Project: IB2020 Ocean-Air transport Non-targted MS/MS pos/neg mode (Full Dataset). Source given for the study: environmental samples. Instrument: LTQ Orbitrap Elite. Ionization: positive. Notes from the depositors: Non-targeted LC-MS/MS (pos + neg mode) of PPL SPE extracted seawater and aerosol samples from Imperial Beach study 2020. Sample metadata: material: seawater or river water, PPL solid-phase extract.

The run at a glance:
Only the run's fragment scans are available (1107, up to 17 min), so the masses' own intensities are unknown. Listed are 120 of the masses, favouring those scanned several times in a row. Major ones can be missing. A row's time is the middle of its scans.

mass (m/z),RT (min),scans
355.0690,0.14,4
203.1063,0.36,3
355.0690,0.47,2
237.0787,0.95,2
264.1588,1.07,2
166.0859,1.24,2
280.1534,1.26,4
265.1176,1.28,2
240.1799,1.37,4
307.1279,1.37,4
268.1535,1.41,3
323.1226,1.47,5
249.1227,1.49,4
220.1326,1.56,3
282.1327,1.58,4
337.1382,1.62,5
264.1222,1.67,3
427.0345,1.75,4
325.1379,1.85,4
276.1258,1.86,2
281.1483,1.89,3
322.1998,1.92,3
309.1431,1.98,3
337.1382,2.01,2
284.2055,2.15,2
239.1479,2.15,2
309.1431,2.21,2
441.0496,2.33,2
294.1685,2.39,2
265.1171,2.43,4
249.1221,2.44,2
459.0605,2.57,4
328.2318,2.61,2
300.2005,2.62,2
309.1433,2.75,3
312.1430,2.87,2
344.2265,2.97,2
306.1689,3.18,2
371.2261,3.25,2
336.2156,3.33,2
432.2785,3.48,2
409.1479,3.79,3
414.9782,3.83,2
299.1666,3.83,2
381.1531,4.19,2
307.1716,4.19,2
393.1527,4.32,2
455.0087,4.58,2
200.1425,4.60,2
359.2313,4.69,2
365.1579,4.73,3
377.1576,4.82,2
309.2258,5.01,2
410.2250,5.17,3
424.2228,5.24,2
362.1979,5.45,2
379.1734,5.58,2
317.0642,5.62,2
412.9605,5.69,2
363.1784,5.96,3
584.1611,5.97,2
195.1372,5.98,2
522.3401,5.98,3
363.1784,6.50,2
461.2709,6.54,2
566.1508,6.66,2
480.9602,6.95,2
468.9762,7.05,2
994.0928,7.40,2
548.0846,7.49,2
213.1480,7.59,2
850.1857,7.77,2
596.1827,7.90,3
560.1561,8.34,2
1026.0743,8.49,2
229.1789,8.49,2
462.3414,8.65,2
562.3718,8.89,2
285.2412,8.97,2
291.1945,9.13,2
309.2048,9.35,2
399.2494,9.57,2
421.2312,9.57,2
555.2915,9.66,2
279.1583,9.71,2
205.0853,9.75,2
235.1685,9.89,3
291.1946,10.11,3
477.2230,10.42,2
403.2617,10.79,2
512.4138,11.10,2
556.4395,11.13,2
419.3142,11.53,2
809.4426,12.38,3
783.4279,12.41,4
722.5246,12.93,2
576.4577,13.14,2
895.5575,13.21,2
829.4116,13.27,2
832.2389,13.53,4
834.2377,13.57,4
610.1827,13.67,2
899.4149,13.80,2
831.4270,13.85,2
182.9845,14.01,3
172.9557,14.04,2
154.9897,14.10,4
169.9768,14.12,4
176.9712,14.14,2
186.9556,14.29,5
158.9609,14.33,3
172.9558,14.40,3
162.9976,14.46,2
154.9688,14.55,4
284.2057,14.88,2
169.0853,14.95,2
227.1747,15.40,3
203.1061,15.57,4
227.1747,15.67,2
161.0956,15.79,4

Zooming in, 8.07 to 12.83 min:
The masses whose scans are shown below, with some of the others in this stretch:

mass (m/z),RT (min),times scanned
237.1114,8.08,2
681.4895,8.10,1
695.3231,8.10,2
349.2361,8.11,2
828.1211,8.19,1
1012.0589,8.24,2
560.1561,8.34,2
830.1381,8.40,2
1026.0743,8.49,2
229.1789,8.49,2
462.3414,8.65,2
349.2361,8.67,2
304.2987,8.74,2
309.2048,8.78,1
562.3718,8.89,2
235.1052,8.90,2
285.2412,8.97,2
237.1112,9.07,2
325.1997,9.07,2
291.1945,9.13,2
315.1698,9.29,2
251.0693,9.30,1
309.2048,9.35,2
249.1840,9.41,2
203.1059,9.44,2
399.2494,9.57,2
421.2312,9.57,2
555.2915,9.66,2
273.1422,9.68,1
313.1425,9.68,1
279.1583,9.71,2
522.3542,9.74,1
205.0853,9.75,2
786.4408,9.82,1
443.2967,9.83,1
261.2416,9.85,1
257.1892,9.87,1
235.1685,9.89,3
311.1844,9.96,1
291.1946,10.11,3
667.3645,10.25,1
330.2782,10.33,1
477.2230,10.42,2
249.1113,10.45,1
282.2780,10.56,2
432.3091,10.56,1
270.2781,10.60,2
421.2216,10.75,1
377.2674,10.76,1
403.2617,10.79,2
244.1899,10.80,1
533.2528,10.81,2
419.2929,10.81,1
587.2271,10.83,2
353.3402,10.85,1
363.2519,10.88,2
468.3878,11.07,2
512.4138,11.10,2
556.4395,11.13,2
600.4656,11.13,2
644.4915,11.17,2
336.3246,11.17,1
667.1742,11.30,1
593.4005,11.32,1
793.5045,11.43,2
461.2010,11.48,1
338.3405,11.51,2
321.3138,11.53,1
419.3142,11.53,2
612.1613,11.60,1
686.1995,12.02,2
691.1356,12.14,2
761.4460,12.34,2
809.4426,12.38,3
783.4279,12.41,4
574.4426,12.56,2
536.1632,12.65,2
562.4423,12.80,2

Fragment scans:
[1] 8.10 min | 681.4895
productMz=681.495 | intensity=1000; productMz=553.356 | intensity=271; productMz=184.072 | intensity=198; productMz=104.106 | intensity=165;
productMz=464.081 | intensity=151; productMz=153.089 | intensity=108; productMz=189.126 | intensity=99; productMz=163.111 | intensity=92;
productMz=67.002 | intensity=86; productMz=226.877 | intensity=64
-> Low-mass fragments fit 163.111 C11H15O+, 104.106 C5H14NO+.

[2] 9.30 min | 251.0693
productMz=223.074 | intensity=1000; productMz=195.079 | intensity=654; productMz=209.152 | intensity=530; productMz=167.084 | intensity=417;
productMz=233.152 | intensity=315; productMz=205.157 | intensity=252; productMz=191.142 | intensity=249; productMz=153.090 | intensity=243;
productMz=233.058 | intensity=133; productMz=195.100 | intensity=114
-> C16H11O3+; most likely C16H10O3 as [M+H]+. No structure assigned. A better scan would help confirm this.
Peak assignments:
167.084 C13H11+ (loss of C3O3)
195.079 C14H11O+ (loss of C2O2)
223.074 C15H11O2+ (loss of CO)
233.058 C16H9O2+ (loss of H2O)
Structure candidates for C16H10O3 [M+H]+, most likely first:
0.16 2-oxo-3-phenylchromene-4-carbaldehyde, O=Cc1c(-c2ccccc2)c(=O)oc2ccccc12
0.08 2,3-Diphenylmaleic anhydride, O=C1OC(=O)C(c2ccccc2)=C1c1ccccc1
0.05 1-oxo-4-phenylisochromene-3-carbaldehyde, O=Cc1oc(=O)c2ccccc2c1-c1ccccc1
0.71 not listed

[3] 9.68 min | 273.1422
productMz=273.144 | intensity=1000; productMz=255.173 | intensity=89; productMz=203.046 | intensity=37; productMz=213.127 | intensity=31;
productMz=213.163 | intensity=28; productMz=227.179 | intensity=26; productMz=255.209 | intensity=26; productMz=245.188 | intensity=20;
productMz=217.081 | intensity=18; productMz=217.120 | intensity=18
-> Unassigned.

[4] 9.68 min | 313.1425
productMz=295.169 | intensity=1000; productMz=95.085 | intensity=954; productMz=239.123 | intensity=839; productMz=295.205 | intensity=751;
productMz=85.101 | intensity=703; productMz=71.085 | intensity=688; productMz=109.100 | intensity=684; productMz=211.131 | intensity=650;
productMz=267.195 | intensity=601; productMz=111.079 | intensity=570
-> Tentative composition C19H21O4+.
Peak assignments:
71.085 C5H11+
85.101 C6H13+
95.085 C7H11+
109.100 C8H13+
111.079 C7H11O+

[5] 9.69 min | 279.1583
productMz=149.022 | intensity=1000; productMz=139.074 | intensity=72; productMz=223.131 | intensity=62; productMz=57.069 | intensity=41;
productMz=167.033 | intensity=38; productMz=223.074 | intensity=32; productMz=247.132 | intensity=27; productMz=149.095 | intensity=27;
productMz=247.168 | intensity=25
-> Tentatively Dibutyl phthalate, CCCCOC(=O)c1ccccc1C(=O)OCCCC or a related isomer (C16H22O4, [M+H]+).
Peak assignments:
57.069 C4H9+
139.074 C8H11O2+
149.022 C8H5O3+
223.131 C13H19O3+ (loss of C3H4O)

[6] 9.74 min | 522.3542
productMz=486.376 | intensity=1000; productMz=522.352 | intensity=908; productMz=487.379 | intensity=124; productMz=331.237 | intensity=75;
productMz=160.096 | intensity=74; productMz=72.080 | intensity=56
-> Tentative composition C27H53ClNO6+. A better scan would help confirm this.
Peak assignments:
72.080 C4H10N+
160.096 C7H14NO3+
331.237 C19H36ClO2+
486.376 C27H52NO6+ (loss of HCl)
522.352 precursor

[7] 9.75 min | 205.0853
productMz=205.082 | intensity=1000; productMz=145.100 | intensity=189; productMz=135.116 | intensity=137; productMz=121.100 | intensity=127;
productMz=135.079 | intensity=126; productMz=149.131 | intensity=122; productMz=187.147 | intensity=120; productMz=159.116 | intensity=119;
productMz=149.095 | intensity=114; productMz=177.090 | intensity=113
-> Ion formula C12H13O3+; adduct and structure open.

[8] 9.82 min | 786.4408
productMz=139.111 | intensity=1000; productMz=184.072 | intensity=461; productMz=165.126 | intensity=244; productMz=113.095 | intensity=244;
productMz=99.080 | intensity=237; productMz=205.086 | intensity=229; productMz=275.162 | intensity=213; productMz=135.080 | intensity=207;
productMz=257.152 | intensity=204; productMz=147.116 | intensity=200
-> Low-mass fragments fit 165.126 C11H17O+, 147.116 C11H15+, 139.111 C9H15O+, 135.080 C9H11O+, 113.095 C7H13O+, 99.080 C6H11O+.

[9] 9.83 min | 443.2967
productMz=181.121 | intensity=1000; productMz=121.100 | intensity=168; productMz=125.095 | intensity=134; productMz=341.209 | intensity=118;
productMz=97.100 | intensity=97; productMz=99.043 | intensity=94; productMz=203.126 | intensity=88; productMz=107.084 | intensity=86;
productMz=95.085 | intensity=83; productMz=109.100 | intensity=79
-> Tentative composition C22H44NaO7+. A better scan would help confirm this.
Peak assignments:
95.085 C7H11+
97.100 C7H13+
99.043 C5H7O2+
107.084 C8H11+
109.100 C8H13+
121.100 C9H13+
125.095 C8H13O+
181.121 C11H17O2+
203.126 C10H19O4+
Structure candidates for C22H44O7 [M+Na]+, most likely first:
0.26 3,6,9,12,15-Pentaoxaheptacosanoicacid, CCCCCCCCCCCCOCCOCCOCCOCCOCC(=O)O
0.74 not listed

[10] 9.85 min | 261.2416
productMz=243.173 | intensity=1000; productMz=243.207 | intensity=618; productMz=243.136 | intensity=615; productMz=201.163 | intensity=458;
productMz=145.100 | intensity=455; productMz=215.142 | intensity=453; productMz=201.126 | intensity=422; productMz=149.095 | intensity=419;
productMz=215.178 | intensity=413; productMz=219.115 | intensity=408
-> Ion formula C15H33O3+; adduct and structure open. A better scan would help confirm this.

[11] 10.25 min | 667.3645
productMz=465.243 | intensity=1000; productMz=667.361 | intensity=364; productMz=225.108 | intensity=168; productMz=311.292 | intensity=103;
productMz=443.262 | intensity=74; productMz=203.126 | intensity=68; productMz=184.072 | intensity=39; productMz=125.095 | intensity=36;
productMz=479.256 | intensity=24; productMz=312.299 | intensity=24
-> C33H56NaO12+; most likely C33H56O12 as [M+Na]+. No structure assigned.
Peak assignments:
203.126 C10H19O4+
225.108 C10H18NaO4+
311.292 C20H39O2+
443.262 C23H39O8+
465.243 C23H38NaO8+
667.361 precursor
Structure candidates for C33H56O12 [M+Na]+, most likely first:
0.20 COC(=O)CCCCCCCC(=O)OCC(COC(=O)CCCCCCCC(=O)OC)OC(=O)CCCCCCCC(=O)OC (in silico)
0.80 not listed

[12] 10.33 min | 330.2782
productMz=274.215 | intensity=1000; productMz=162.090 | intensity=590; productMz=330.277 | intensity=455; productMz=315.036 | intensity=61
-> Tentative composition C22H36NO+.
Peak assignments:
162.090 C10H12NO+
274.215 C18H28NO+ (loss of C4H8)
330.277 precursor
Structure candidates for C22H35NO [M+H]+, most likely first:
0.09 Concavine, C=C1C2CCC3(C2)C(CN2CCOC(C)(C)CC23)C1CC=C(C)C
0.06 3-(12,12-dimethyltridec-1-ynyl)-2-methoxyaniline, COc1c(N)cccc1C#CCCCCCCCCCC(C)(C)C
0.04 Cc1ccc(NC(=O)C2CC(C(C)(C)C)CC(C(C)(C)C)C2)cc1
0.81 not listed

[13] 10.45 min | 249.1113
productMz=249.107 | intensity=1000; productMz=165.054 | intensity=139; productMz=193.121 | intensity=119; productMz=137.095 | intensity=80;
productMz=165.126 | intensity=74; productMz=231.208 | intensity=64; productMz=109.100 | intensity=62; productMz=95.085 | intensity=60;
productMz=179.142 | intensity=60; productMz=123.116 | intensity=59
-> Tentative formulas, best first: C14H17O4+ 0.84. If C14H17O4+: assigned product ions: 193.121 C12H17O2+, 165.126 C11H17O+, 165.054 C9H9O3+, 137.095 C9H13O+, 109.100 C8H13+, 95.085 C7H11+.

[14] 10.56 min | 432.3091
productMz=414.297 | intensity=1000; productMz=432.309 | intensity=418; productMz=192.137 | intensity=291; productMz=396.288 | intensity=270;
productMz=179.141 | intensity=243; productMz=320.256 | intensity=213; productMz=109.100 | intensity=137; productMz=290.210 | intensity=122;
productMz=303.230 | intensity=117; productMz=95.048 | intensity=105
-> Ion formula C26H42NO4+; adduct and structure open.
Peak assignments:
95.048 C6H7O+
109.100 C8H13+
179.141 C12H19O+
192.137 C12H18NO+
290.210 C18H28NO2+
303.230 C20H31O2+
320.256 C20H34NO2+
396.288 C26H38NO2+ (loss of 2 H2O)
414.297 C26H40NO3+ (loss of H2O)
432.309 precursor

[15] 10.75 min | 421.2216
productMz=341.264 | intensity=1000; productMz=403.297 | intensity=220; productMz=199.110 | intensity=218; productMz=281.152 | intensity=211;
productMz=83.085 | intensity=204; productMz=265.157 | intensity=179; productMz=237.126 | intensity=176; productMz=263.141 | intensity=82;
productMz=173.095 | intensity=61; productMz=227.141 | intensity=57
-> C18H38NaO7S+; most likely C18H38O7S as [M+Na]+. No structure assigned. A better scan would help confirm this.
Peak assignments:
83.085 C6H11+
173.095 C12H13O+
227.141 C16H19O+
341.264 C18H38NaO4+ (loss of SO3)
Structure candidates for C18H38O7S [M+Na]+, most likely first:
0.25 2-[2-(2-dodecoxyethoxy)ethoxy]ethyl hydrogen sulfate, CCCCCCCCCCCCOCCOCCOCCOS(=O)(=O)O
0.75 not listed

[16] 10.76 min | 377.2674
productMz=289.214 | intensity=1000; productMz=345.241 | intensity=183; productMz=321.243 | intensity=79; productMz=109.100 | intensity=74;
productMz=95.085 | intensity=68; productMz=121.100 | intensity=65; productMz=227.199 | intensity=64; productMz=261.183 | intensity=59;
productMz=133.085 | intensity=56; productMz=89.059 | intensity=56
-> Ion formula C23H37O4+; adduct and structure open.
Peak assignments:
95.085 C7H11+
109.100 C8H13+
121.100 C9H13+
227.199 C14H27O2+
261.183 C17H25O2+
289.214 C19H29O2+ (loss of C4H8O2)
345.241 C22H33O3+ (loss of CH4O)

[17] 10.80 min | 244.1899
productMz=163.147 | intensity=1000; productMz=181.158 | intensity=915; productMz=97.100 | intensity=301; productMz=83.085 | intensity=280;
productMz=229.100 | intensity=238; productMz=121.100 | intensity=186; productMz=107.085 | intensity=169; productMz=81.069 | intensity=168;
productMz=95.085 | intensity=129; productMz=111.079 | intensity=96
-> Ion formula C13H26NO3+; adduct and structure open.
Peak assignments:
81.069 C6H9+
83.085 C6H11+
95.085 C7H11+
97.100 C7H13+
107.085 C8H11+
111.079 C7H11O+
121.100 C9H13+
163.147 C12H19+
181.158 C12H21O+ (loss of CH5NO2)

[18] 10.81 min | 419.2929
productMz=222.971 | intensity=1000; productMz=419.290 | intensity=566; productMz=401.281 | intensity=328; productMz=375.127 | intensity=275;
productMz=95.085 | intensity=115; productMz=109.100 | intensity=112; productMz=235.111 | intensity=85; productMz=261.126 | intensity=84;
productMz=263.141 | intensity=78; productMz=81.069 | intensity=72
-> Tentative composition C29H39O2+. A better scan would help confirm this.

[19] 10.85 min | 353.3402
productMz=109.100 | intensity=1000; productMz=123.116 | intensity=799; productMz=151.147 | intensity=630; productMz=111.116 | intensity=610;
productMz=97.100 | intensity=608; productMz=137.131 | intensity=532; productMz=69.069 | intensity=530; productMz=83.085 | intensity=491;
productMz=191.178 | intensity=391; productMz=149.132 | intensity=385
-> C23H45O2+; most likely C23H44O2 as [M+H]+. No structure assigned.
Peak assignments:
69.069 C5H9+
83.085 C6H11+
97.100 C7H13+
109.100 C8H13+
111.116 C8H15+
123.116 C9H15+
137.131 C10H17+
149.132 C11H17+
151.147 C11H19+
191.178 C14H23+

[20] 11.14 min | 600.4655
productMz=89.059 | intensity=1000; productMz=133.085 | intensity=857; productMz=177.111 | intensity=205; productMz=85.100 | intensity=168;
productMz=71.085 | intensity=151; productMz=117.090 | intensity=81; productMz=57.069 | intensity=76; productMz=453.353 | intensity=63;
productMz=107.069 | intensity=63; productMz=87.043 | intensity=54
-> [M+NH4]+, C30H62O10, CCCCCCCCCCCCOCCOCCOCCOCCOCCOCCOCCOCCOCCO, Polidocanol [level 2] Chain, branch and double-bond positions are not determined.
Peak assignments:
57.069 C4H9+
71.085 C5H11+
85.100 C6H13+
87.043 C4H7O2+
89.059 C4H9O2+
107.069 C4H11O3+
117.090 C6H13O2+
133.085 C6H13O3+
177.111 C8H17O4+

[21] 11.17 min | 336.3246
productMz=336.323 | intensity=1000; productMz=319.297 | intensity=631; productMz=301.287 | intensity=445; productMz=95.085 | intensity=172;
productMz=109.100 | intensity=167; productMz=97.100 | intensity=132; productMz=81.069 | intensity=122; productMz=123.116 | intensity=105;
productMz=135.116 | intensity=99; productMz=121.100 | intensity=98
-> Ion formula C22H42NO+; adduct and structure open.
Peak assignments:
81.069 C6H9+
95.085 C7H11+
97.100 C7H13+
109.100 C8H13+
121.100 C9H13+
123.116 C9H15+
135.116 C10H15+
301.287 C22H37+ (loss of H2O + NH3)
319.297 C22H39O+ (loss of NH3)
336.323 precursor

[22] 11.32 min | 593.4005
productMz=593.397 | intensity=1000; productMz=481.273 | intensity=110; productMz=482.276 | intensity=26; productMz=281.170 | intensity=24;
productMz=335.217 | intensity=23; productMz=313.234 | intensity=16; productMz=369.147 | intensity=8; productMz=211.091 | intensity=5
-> C32H58NaO8+; most likely C32H58O8 as [M+Na]+. No structure assigned. Likely class: Fatty Acyls.
Peak assignments:
281.170 C14H26NaO4+
335.217 C18H32NaO4+
481.273 C24H42NaO8+
593.397 precursor

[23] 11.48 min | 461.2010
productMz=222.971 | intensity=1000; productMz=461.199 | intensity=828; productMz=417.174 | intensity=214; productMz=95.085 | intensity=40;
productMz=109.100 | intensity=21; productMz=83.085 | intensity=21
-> Tentative formulas, best first: C25H34ClN2O2S+ 0.55. If right, neutral C25H33ClN2O2S, [M+H]+. If C25H34ClN2O2S+: peaks explained: 417.174 C23H30ClN2OS+, 222.971 C9H4ClN2OS+, 95.085 C7H11+.

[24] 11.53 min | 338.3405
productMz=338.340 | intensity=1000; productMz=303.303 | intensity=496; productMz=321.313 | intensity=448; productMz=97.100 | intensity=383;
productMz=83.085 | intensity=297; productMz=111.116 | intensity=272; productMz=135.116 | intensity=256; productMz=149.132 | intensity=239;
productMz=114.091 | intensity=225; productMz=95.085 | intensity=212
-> Lipid FA 22:1 amide (C22H43NO, [M+H]+), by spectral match.
Peak assignments:
83.085 C6H11+
95.085 C7H11+
97.100 C7H13+
111.116 C8H15+
114.091 C6H12NO+
135.116 C10H15+
149.132 C11H17+
303.303 C22H39+ (loss of H2O + NH3)
321.313 C22H41O+ (loss of NH3)
338.340 precursor

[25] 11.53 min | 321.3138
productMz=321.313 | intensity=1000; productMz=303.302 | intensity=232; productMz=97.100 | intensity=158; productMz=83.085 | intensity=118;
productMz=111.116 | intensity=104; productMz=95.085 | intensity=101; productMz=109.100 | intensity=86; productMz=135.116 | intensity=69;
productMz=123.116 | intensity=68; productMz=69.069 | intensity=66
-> Elutes with scan 24, and the two masses fit one molecule, C22H43NO, as [M+H]+ there and [M+H-NH3]+ here. The ion is then C22H41O+.
Peak assignments:
69.069 C5H9+
83.085 C6H11+
95.085 C7H11+
97.100 C7H13+
109.100 C8H13+
111.116 C8H15+
123.116 C9H15+
135.116 C10H15+
303.302 C22H39+ (loss of H2O)
321.313 precursor

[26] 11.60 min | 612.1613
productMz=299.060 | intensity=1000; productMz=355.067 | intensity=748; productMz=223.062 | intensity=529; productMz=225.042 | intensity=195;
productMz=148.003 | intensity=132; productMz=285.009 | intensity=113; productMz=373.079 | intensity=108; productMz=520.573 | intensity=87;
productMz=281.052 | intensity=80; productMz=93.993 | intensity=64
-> Reads as siloxane background ion.

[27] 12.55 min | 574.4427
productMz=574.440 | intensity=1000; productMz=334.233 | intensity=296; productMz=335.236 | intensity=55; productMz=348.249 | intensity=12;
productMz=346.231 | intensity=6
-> C33H61NNaO5+; most likely C33H61NO5 as [M+Na]+. No structure assigned.
Peak assignments:
334.233 C18H33NNaO3+
348.249 C19H35NNaO3+
574.440 precursor
Structure candidates for C33H61NO5 [M+Na]+, most likely first:
0.24 CC(C)CCCCCCCC=CCCC(=O)OC(CCCCCCCCCCC(C)C)CC(=O)NCC(=O)O
0.13 2-[8-[(Z)-pentadec-9-enoyl]oxyhexadecanoylamino]acetic acid, CCCCCC=CCCCCCCCC(=O)OC(CCCCCCCC)CCCCCCC(=O)NCC(=O)O
0.63 not listed

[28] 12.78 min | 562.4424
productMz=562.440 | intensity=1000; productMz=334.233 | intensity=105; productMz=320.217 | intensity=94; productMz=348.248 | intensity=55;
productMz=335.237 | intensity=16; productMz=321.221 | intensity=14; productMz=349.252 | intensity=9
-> C32H61NNaO5+; most likely C32H61NO5 as [M+Na]+. No structure assigned. Likely class: Carboxylic acids and derivatives.
Peak assignments:
320.217 C17H31NNaO3+
334.233 C18H33NNaO3+
348.248 C19H35NNaO3+
562.440 precursor
Structure candidates for C32H61NO5 [M+Na]+, most likely first:
0.14 2-(8-tetradecanoyloxyhexadecanoylamino)acetic acid, CCCCCCCCCCCCCC(=O)OC(CCCCCCCC)CCCCCCC(=O)NCC(=O)O
0.07 CC(C)CCCCCCCCCCC(=O)OC(CCCCCCCCCCC(C)C)CC(=O)NCC(=O)O
0.06 CCCCCCCCCCCCCC(=O)OC(CCCCCCCCCCCCC)CC(=O)NCC(=O)O (in silico)
0.73 not listed

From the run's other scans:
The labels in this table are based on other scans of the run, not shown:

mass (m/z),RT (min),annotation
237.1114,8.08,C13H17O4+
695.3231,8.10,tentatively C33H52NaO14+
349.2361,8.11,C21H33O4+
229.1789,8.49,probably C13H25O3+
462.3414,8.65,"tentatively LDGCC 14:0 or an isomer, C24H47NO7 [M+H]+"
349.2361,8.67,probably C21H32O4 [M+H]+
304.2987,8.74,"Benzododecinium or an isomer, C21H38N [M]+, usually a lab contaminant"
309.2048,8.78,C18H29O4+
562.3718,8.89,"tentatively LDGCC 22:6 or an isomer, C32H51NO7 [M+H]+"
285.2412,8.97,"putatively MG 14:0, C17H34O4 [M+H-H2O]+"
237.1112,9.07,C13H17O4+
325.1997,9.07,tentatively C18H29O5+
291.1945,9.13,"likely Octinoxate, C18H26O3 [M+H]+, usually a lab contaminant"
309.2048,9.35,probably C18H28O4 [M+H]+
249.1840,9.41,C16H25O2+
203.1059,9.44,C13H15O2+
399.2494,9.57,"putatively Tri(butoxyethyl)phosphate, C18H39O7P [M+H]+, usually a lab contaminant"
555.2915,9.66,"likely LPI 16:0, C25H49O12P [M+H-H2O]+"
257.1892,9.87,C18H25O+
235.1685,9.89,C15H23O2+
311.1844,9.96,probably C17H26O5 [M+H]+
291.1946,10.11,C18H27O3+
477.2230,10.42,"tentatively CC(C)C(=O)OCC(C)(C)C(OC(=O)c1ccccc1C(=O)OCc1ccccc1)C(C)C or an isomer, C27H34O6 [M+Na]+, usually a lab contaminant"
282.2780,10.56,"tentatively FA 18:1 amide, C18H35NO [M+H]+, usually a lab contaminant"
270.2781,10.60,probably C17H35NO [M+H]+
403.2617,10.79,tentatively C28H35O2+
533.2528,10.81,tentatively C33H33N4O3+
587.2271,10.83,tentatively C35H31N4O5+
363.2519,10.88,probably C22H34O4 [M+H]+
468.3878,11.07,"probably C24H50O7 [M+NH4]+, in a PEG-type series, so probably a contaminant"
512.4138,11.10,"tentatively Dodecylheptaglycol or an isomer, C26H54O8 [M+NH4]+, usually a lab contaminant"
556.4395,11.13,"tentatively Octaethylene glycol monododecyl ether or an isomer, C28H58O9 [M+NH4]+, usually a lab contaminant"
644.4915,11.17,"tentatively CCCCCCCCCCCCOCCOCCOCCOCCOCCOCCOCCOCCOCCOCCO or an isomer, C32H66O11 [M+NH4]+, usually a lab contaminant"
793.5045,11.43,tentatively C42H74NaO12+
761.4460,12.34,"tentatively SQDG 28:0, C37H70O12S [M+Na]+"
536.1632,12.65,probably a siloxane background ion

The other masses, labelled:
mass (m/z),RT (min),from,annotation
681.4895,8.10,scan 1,unassigned
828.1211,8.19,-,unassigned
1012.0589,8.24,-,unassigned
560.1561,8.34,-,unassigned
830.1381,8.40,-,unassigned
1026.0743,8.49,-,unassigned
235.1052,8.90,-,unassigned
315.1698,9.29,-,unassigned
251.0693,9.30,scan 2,probably C16H10O3 [M+H]+
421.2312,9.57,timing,"probably [M+Na]+ of the molecule that gives 399.2494 (putatively Tri(butoxyethyl)phosphate), usually a lab contaminant"
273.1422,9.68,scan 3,unassigned
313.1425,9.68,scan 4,tentatively C19H21O4+
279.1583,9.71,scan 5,"tentatively Dibutyl phthalate or an isomer, C16H22O4 [M+H]+, usually a lab contaminant"
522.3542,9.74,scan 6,tentatively C27H53ClNO6+
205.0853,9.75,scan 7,probably C12H13O3+
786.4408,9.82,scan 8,unassigned
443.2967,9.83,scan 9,tentatively C22H44NaO7+
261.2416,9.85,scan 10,probably C15H33O3+
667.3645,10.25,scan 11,probably C33H56O12 [M+Na]+
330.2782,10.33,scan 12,tentatively C22H36NO+
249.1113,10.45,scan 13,unassigned
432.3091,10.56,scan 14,C26H42NO4+
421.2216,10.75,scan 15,probably C18H38O7S [M+Na]+
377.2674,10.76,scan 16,C23H37O4+
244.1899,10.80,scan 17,C13H26NO3+
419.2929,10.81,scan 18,tentatively C29H39O2+
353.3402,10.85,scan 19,probably C23H44O2 [M+H]+
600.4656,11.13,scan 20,"putatively Polidocanol or an isomer, C30H62O10 [M+NH4]+, usually a lab contaminant"
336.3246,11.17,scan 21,C22H42NO+
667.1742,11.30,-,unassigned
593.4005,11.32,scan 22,probably C32H58O8 [M+Na]+
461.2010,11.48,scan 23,unassigned
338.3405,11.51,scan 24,"putatively FA 22:1 amide, C22H43NO [M+H]+, usually a lab contaminant"
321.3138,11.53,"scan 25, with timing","probably [M+H-NH3]+ of the molecule that gives 338.3405 (putatively FA 22:1 amide), usually a lab contaminant"
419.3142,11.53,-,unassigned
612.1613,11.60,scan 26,probably a siloxane background ion
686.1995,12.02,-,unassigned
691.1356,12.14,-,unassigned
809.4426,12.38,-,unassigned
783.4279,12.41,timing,probably [M+2Na-H]+ of the molecule that gives 761.4460 (tentatively SQDG 28:0)
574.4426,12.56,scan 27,probably C33H61NO5 [M+Na]+
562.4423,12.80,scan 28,probably C32H61NO5 [M+Na]+

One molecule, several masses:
- At 9.57 min, 2 masses probably come from one molecule, putatively Tri(butoxyethyl)phosphate (C18H39O7P), usually a lab contaminant: 399.2494 [M+H]+ and 421.2312 [M+Na]+.
- At 11.51 min, 2 masses probably come from one molecule, putatively FA 22:1 amide (C22H43NO), usually a lab contaminant: 338.3405 [M+H]+ and 321.3138 [M+H-NH3]+.
- At 12.34 min, 2 masses probably come from one molecule, tentatively SQDG 28:0 (C37H70O12S): 761.4460 [M+Na]+ and 783.4279 [M+2Na-H]+.